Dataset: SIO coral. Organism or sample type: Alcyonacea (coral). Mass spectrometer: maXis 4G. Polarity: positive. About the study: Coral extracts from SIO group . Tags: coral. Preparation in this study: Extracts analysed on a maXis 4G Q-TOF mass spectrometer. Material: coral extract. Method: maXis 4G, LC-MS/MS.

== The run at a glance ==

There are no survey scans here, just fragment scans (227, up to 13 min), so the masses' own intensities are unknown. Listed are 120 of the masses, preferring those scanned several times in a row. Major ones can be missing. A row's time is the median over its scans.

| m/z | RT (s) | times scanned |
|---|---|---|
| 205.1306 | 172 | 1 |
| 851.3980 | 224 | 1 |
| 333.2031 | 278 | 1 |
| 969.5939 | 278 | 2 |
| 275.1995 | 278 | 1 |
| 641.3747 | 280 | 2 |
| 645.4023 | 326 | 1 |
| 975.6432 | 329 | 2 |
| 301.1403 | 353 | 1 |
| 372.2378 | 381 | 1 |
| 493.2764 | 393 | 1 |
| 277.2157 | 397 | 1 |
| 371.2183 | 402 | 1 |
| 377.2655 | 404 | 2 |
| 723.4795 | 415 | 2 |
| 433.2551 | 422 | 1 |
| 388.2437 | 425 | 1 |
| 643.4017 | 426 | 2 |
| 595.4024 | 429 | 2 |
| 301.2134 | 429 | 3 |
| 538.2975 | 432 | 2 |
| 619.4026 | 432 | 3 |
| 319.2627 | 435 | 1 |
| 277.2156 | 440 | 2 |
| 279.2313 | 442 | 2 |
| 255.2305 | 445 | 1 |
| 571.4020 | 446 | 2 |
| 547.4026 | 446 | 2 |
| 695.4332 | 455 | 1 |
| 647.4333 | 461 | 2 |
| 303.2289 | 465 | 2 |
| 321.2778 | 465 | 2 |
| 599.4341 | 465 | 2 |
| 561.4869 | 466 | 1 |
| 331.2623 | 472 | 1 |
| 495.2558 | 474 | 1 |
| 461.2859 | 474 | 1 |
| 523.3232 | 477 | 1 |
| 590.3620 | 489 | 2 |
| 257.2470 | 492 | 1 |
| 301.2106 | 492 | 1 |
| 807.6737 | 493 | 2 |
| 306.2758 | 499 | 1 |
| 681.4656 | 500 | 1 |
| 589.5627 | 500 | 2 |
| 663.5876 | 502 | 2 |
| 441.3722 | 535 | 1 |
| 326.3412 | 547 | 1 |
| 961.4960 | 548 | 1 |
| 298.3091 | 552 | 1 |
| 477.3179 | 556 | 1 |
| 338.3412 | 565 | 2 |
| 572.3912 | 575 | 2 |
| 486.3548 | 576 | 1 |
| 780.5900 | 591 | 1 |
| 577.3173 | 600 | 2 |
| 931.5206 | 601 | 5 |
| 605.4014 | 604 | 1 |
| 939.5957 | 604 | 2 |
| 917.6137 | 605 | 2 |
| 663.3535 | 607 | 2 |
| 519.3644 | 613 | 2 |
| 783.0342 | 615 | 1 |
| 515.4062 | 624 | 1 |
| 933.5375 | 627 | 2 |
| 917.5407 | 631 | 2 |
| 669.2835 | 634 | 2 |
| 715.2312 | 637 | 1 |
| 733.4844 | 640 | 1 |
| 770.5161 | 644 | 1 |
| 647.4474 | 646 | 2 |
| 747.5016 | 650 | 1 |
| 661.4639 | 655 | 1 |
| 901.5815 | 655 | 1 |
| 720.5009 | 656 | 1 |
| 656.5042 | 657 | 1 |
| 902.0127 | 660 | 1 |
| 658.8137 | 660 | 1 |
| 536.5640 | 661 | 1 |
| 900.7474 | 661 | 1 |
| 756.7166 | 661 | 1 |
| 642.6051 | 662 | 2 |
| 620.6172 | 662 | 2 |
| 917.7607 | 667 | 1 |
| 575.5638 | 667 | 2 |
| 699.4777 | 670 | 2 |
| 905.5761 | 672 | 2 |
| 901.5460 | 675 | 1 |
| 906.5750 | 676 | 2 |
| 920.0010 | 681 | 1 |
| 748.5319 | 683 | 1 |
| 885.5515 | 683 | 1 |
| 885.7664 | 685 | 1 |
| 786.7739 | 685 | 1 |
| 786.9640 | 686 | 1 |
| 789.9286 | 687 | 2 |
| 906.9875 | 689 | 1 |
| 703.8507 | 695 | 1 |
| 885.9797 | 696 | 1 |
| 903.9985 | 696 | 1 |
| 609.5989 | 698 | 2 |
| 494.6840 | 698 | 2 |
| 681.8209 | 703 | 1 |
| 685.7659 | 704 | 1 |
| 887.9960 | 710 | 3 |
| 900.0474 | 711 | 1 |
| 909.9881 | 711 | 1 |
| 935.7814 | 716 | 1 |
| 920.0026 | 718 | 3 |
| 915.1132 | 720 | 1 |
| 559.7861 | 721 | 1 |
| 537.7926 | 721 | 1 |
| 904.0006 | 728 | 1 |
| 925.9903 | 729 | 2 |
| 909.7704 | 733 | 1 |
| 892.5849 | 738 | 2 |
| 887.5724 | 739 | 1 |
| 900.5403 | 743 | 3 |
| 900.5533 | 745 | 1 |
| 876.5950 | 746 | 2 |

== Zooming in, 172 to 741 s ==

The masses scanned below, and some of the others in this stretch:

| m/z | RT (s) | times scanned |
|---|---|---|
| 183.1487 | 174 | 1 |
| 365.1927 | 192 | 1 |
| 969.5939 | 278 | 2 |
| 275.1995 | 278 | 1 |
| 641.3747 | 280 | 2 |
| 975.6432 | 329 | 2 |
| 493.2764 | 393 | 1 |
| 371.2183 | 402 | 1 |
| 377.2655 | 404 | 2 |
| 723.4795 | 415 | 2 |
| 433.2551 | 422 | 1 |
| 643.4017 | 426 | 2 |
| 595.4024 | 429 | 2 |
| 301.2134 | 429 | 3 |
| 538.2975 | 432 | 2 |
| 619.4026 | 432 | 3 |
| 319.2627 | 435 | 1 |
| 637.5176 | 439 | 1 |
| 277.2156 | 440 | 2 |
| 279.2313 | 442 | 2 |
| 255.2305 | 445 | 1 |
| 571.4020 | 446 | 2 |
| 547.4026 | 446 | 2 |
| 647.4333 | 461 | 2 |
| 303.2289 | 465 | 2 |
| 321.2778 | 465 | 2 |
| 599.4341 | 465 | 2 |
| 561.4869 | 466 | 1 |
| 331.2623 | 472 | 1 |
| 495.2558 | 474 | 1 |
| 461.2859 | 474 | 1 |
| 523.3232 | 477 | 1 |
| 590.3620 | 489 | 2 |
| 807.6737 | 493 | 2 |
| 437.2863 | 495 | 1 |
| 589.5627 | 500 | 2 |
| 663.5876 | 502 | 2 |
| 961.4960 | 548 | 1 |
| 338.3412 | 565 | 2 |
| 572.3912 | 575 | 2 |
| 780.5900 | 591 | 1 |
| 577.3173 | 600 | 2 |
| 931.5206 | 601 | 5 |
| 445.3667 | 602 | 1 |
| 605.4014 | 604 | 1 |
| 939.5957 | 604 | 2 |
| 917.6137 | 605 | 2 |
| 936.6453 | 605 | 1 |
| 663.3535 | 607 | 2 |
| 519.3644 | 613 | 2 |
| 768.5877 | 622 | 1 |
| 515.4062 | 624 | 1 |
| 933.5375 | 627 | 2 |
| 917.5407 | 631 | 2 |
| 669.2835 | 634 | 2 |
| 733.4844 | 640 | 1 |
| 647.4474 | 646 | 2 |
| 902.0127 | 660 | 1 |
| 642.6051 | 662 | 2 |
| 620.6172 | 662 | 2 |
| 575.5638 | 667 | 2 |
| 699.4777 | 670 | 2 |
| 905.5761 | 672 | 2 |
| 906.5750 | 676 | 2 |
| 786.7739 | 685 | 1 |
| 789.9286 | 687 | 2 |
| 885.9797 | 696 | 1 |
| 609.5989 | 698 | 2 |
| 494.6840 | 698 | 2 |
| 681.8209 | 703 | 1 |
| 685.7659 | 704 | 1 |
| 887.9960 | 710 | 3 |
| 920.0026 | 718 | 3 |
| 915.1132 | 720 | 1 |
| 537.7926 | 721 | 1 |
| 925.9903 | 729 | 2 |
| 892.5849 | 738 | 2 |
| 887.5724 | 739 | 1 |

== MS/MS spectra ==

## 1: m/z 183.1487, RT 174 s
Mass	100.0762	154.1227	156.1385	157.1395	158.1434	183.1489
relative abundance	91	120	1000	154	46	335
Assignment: C10H19N2O+; most likely C10H18N2O as [M+H]+. No structure assigned.
Peaks:
  m/z 100.0762 C5H10NO+ (C5H9N lost)
  m/z 154.1227 C9H16NO+ (CH3N lost)
  m/z 156.1385 C9H18NO+ (HCN lost)
  m/z 183.1489 precursor

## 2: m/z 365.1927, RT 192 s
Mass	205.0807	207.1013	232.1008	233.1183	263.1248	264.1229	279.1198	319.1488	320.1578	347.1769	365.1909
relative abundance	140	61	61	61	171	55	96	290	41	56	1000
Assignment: Best ion formula, uncertain: C18H30NaO6+.
Peaks:
  m/z 207.1013 C12H15O3+
  m/z 263.1248 C13H20NaO4+ (C5H10O2 lost)
  m/z 279.1198 C13H20NaO5+ (C5H10O lost)
  m/z 319.1488 C16H24NaO5+ (C2H6O lost)
  m/z 320.1578 C16H25NaO5+•
  m/z 365.1909 precursor

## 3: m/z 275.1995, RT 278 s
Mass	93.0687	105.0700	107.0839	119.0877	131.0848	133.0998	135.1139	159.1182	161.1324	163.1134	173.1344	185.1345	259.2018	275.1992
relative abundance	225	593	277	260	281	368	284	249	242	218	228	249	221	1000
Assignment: Low-mass fragments fit 161.1324 C12H17+, 131.0848 C10H11+, 105.0700 C8H9+. Formula: undetermined. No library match.

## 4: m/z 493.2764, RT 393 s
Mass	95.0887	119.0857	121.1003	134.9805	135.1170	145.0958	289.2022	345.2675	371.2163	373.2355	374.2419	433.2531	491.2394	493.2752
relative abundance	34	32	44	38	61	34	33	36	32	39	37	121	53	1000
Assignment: Ion formula C25H42NaO8+; adduct and structure open.
Peaks:
  m/z 119.0857 C9H11+
  m/z 121.1003 C9H13+
  m/z 135.1170 C10H15+
  m/z 371.2163 C21H32NaO4+ (C4H10O4 lost)
  m/z 433.2531 C23H38NaO6+ (C2H4O2 lost)
  m/z 493.2752 precursor

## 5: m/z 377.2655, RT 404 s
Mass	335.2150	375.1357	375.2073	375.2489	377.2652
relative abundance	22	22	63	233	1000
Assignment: Best ion formula, uncertain: C21H38NaO4+.

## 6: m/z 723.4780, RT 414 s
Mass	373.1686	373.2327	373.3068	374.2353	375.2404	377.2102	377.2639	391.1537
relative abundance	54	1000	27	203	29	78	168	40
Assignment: Tentative formulas, best first: C39H67N2O10+, score 0.22. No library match.

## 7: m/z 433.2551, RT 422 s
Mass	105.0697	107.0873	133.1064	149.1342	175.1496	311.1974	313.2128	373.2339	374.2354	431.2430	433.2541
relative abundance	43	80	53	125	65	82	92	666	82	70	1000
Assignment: Ion formula C23H38NaO6+; adduct and structure open.
Ranked candidates for C23H38O6 [M+Na]+:
  PGF2alpha-11-acetate methyl ester, CCCCCC(O)C=CC1C(OC(C)=O)CC(O)C1CC=CCCCC(=O)OC 7%
  CCCCCC(O)C=CC1C(O)CC(OC(C)=O)C1CC=CCCCC(=O)OC 6%
  not listed 87%
Peaks:
  m/z 105.0697 C8H9+
  m/z 311.1974 C19H28NaO2+ (C4H10O4 lost)
  m/z 313.2128 C19H30NaO2+ (C4H8O4 lost)
  m/z 373.2339 C21H34NaO4+ (C2H4O2 lost)
  m/z 433.2541 precursor

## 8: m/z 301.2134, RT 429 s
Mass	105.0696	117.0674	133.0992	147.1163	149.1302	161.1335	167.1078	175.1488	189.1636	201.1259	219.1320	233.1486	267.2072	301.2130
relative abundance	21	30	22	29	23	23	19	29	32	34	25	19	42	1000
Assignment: Best ion formula, uncertain: C18H30NaO2+.

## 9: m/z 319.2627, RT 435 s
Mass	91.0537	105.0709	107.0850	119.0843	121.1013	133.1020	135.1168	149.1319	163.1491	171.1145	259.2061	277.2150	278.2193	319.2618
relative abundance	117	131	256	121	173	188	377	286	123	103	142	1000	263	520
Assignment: Ion formula C21H35O2+; adduct and structure open.
Peaks:
  m/z 91.0537 C7H7+
  m/z 107.0850 C8H11+
  m/z 119.0843 C9H11+
  m/z 121.1013 C9H13+ (C12H22O2 lost)
  m/z 135.1168 C10H15+ (C11H20O2 lost)
  m/z 149.1319 C11H17+ (C10H18O2 lost)
  m/z 259.2061 C18H27O+ (C3H8O lost)
  m/z 277.2150 C18H29O2+ (C3H6 lost)
  m/z 319.2618 precursor

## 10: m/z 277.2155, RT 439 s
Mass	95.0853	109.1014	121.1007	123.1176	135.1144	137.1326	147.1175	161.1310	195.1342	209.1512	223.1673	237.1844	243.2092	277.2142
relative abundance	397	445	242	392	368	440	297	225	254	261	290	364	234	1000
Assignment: Ion formula C18H29O2+; adduct and structure open.

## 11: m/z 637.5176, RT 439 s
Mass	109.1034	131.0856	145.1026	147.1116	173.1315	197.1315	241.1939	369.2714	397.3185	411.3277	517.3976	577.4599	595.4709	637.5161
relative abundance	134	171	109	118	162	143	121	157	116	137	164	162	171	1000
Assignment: Best ion formula, uncertain: C42H69O4+.

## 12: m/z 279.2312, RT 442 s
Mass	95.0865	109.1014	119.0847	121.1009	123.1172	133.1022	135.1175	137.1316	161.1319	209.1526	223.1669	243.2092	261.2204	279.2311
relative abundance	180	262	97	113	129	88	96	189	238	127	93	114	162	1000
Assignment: Ion formula C18H31O2+; adduct and structure open.
Peaks:
  m/z 109.1014 C8H13+ (C10H18O2 lost)
  m/z 119.0847 C9H11+ (C9H20O2 lost)
  m/z 121.1009 C9H13+ (C9H18O2 lost)
  m/z 123.1172 C9H15+ (C9H16O2 lost)
  m/z 137.1316 C10H17+ (C8H14O2 lost)
  m/z 161.1319 C12H17+ (C6H14O2 lost)
  m/z 209.1526 C13H21O2+ (C5H10 lost)
  m/z 243.2092 C18H27+ (2 H2O lost)
  m/z 261.2204 C18H29O+ (H2O lost)
  m/z 279.2311 precursor

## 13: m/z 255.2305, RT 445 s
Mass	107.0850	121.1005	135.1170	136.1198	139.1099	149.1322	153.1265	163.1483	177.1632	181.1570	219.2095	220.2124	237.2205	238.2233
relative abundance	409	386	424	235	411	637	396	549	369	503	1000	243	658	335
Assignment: Ion formula C16H31O2+; adduct and structure open.
Peaks:
  m/z 107.0850 C8H11+
  m/z 121.1005 C9H13+
  m/z 135.1170 C10H15+
  m/z 153.1265 C10H17O+ (C6H14O lost)
  m/z 177.1632 C13H21+
  m/z 219.2095 C16H27+ (2 H2O lost)
  m/z 237.2205 C16H29O+ (H2O lost)

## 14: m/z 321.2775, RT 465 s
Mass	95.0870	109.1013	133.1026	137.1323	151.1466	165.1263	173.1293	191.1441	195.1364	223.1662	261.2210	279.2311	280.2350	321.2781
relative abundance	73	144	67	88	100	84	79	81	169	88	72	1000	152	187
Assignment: A weak lead: FA 18:3 ester of isopropanol, C21H36O2, [M+H]+.
Peaks:
  m/z 109.1013 C8H13+
  m/z 137.1323 C10H17+ (C11H20O2 lost)
  m/z 165.1263 C11H17O+ (C10H20O lost)
  m/z 195.1364 C12H19O2+ (C9H18 lost)
  m/z 261.2210 C18H29O+ (C3H8O lost)
  m/z 279.2311 C18H31O2+ (C3H6 lost)
  m/z 321.2781 precursor

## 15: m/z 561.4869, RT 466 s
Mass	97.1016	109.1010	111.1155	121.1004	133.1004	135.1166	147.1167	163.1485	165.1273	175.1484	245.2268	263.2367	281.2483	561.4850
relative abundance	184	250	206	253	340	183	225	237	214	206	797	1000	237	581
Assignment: Ion formula C36H65O4+; adduct and structure open. Likely class: Fatty Acyls.
Peaks:
  m/z 97.1016 C7H13+
  m/z 109.1010 C8H13+
  m/z 111.1155 C8H15+
  m/z 121.1004 C9H13+
  m/z 133.1004 C10H13+
  m/z 135.1166 C10H15+
  m/z 147.1167 C11H15+
  m/z 163.1485 C12H19+
  m/z 165.1273 C11H17O+
  m/z 175.1484 C13H19+
  m/z 245.2268 C18H29+
  m/z 263.2367 C18H31O+
  m/z 561.4850 precursor

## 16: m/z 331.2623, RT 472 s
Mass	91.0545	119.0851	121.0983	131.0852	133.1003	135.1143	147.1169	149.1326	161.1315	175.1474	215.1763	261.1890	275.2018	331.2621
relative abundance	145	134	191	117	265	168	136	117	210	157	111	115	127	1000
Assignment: Low-mass fragments fit 161.1315 C12H17+, 149.1326 C11H17+, 147.1169 C11H15+, 133.1003 C10H13+, 131.0852 C10H11+, 119.0851 C9H11+, 91.0545 C7H7+. Formula: undetermined. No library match.

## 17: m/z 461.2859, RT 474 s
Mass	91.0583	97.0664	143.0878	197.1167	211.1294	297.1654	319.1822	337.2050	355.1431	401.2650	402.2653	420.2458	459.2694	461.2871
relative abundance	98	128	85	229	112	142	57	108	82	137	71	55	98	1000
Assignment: Best ion formula, uncertain: C25H42NaO6+.

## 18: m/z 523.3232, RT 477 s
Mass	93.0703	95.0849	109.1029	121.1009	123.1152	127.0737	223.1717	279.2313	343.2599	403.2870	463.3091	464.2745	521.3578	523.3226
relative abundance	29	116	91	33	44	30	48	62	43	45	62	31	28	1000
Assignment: Neutral losses: C6H12O6 to 343.2599. Low-mass fragments fit 121.1009 C9H13+, 95.0849 C7H11+, 93.0703 C7H9+. Formula: undetermined. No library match.

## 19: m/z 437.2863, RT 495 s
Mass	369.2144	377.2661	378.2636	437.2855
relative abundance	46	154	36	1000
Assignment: Best ion formula, uncertain: C23H42NaO6+.
Peaks:
  m/z 377.2661 C21H38NaO4+ (C2H4O2 lost)
  m/z 437.2855 precursor

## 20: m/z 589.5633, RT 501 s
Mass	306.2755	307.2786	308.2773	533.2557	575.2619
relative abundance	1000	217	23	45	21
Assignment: Ion formula C36H74N2NaO2+; adduct and structure open.
Peaks:
  m/z 306.2755 C18H37NNaO+

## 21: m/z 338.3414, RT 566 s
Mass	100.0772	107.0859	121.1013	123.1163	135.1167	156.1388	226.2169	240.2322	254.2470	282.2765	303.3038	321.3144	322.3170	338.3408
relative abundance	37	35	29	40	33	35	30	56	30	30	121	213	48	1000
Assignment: C22H44NO+; most likely C22H43NO as [M+H]+. No structure assigned. Likely class: Fatty Acyls.
Peaks:
  m/z 107.0859 C8H11+
  m/z 121.1013 C9H13+
  m/z 123.1163 C9H15+
  m/z 135.1167 C10H15+
  m/z 226.2169 C14H28NO+ (C8H16 lost)
  m/z 240.2322 C15H30NO+ (C7H14 lost)
  m/z 254.2470 C16H32NO+ (C6H12 lost)
  m/z 303.3038 C22H39+ (H2O + NH3 lost)
  m/z 321.3144 C22H41O+ (NH3 lost)
  m/z 338.3408 precursor

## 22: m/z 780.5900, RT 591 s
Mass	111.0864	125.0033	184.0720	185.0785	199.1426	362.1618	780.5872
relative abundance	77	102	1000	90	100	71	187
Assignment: Ion formula C45H83NO7P+; adduct and structure open. Likely class: Glycerophospholipids.
Peaks:
  m/z 184.0720 C5H15NO4P+
  m/z 780.5872 precursor

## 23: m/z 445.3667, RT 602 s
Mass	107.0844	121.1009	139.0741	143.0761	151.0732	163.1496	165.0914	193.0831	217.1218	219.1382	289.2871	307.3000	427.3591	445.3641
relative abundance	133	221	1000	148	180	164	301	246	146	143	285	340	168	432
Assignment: Best ion formula, uncertain: C29H49O3+.
Peaks:
  m/z 107.0844 C8H11+
  m/z 121.1009 C9H13+
  m/z 139.0741 C8H11O2+
  m/z 165.0914 C10H13O2+
  m/z 217.1218 C14H17O2+
  m/z 219.1382 C14H19O2+
  m/z 289.2871 C21H37+ (C8H12O3 lost)
  m/z 307.3000 C21H39O+ (C8H10O2 lost)
  m/z 445.3641 precursor

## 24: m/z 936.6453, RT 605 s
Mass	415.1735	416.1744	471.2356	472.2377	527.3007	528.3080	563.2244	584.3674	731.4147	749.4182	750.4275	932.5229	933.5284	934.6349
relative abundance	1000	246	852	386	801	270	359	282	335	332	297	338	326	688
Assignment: Best ion formula, uncertain: C56H88NO10+. What was isolated is the M+2 isotope of that ion.

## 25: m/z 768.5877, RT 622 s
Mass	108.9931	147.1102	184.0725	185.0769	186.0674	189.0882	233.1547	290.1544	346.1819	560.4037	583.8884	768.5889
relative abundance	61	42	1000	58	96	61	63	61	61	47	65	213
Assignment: ether phosphatidylcholine; PC O-36:4; C44H82NO7P; [M+H]+. Only the total of carbons and double bonds is known.
Peaks:
  m/z 184.0725 C5H15NO4P+
  m/z 290.1544 C20H20NO+
  m/z 560.4037 C30H59NO6P+
  m/z 768.5889 precursor

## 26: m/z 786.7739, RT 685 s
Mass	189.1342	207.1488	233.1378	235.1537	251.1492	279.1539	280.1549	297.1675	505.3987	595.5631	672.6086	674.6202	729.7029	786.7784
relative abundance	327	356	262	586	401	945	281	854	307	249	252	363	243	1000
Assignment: Formula: undetermined. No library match.

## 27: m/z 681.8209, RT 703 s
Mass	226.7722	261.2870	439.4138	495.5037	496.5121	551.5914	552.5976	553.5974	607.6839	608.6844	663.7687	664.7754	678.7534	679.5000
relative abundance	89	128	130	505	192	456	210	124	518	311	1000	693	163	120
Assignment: Likely inorganic or metal-containing ion.

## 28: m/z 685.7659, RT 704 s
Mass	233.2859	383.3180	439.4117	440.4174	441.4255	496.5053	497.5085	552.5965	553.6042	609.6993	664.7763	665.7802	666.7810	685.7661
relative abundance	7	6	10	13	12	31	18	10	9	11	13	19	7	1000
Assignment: Likely inorganic or metal-containing ion.

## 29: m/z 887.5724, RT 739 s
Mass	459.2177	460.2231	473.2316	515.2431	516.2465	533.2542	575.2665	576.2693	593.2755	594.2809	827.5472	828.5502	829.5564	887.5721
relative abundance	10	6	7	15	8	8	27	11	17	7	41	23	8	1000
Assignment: Neutral losses: C2H4O2 to 827.5472. Formula: undetermined. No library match.

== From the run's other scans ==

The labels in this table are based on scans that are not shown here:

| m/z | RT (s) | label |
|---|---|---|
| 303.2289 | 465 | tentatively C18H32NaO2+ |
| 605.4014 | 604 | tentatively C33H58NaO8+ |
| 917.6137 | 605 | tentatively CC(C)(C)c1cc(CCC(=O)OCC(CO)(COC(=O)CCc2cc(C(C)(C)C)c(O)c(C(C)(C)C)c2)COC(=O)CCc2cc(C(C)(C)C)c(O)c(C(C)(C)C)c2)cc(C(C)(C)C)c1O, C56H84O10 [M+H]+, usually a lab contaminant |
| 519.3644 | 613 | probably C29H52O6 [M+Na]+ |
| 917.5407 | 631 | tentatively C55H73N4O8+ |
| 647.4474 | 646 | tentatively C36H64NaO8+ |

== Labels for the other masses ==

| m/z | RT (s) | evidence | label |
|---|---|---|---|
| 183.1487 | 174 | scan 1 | probably C10H18N2O [M+H]+ |
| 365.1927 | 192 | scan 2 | tentatively C18H30NaO6+ |
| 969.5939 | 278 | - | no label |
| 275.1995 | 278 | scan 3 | no label |
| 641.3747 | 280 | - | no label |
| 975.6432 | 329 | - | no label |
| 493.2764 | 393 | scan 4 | C25H42NaO8+ |
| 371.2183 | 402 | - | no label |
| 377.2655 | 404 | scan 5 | tentatively C21H38NaO4+ |
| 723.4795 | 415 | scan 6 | no label |
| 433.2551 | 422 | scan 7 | C23H38NaO6+ |
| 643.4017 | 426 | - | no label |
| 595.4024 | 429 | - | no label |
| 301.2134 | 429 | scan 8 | tentatively C18H30NaO2+ |
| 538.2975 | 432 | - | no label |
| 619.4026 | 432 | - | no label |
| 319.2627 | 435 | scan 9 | C21H35O2+ |
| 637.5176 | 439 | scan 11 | tentatively C42H69O4+ |
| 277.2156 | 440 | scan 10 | probably C18H29O2+ |
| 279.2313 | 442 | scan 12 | C18H31O2+ |
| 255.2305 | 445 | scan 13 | C16H31O2+ |
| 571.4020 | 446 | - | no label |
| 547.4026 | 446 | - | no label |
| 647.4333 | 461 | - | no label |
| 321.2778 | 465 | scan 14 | tentatively FA 18:3 ester of isopropanol, C21H36O2 [M+H]+ |
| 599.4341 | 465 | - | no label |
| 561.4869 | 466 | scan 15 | C36H65O4+ |
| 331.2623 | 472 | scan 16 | no label |
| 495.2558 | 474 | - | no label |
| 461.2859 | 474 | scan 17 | tentatively C25H42NaO6+ |
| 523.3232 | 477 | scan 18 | no label |
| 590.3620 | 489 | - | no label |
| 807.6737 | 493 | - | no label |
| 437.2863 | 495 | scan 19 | tentatively C23H42NaO6+ |
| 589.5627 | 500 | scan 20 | C36H74N2NaO2+ |
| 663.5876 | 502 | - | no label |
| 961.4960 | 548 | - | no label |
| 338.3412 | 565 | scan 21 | probably C22H43NO [M+H]+ |
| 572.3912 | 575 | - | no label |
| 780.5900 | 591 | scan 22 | C45H83NO7P+ |
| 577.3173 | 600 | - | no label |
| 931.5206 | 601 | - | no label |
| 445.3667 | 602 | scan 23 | tentatively C29H49O3+ |
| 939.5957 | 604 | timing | probably [M+Na]+ of the molecule that gives 917.6137 (C56H84O10), usually a lab contaminant |
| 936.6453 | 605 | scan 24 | perhaps an isotope peak of C56H88NO10+ |
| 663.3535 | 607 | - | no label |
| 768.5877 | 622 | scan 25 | PC O-36:4, C44H82NO7P [M+H]+ |
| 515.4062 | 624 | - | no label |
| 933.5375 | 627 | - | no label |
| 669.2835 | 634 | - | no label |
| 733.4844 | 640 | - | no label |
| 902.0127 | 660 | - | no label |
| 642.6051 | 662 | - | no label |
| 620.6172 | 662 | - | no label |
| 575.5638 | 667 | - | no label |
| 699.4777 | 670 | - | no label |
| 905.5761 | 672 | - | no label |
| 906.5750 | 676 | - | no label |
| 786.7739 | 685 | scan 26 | no label |
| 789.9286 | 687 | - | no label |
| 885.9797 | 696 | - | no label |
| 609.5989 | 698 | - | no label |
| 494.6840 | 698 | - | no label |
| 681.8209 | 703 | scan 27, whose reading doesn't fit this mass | no label |
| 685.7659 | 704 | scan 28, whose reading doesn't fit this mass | no label |
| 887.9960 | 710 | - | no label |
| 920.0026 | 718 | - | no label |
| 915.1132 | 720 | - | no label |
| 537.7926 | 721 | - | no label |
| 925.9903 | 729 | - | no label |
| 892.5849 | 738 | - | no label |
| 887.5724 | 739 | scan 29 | no label |

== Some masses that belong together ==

- At 605 s, 2 masses probably come from one molecule, tentatively CC(C)(C)c1cc(CCC(=O)OCC(CO)(COC(=O)CCc2cc(C(C)(C)C)c(O)c(C(C)(C)C)c2)COC(=O)CCc2cc(C(C)(C)C)c(O)c(C(C)(C)C)c2)cc(C(C)(C)C)c1O (C56H84O10), usually a lab contaminant: 917.6137 [M+H]+ and 939.5957 [M+Na]+.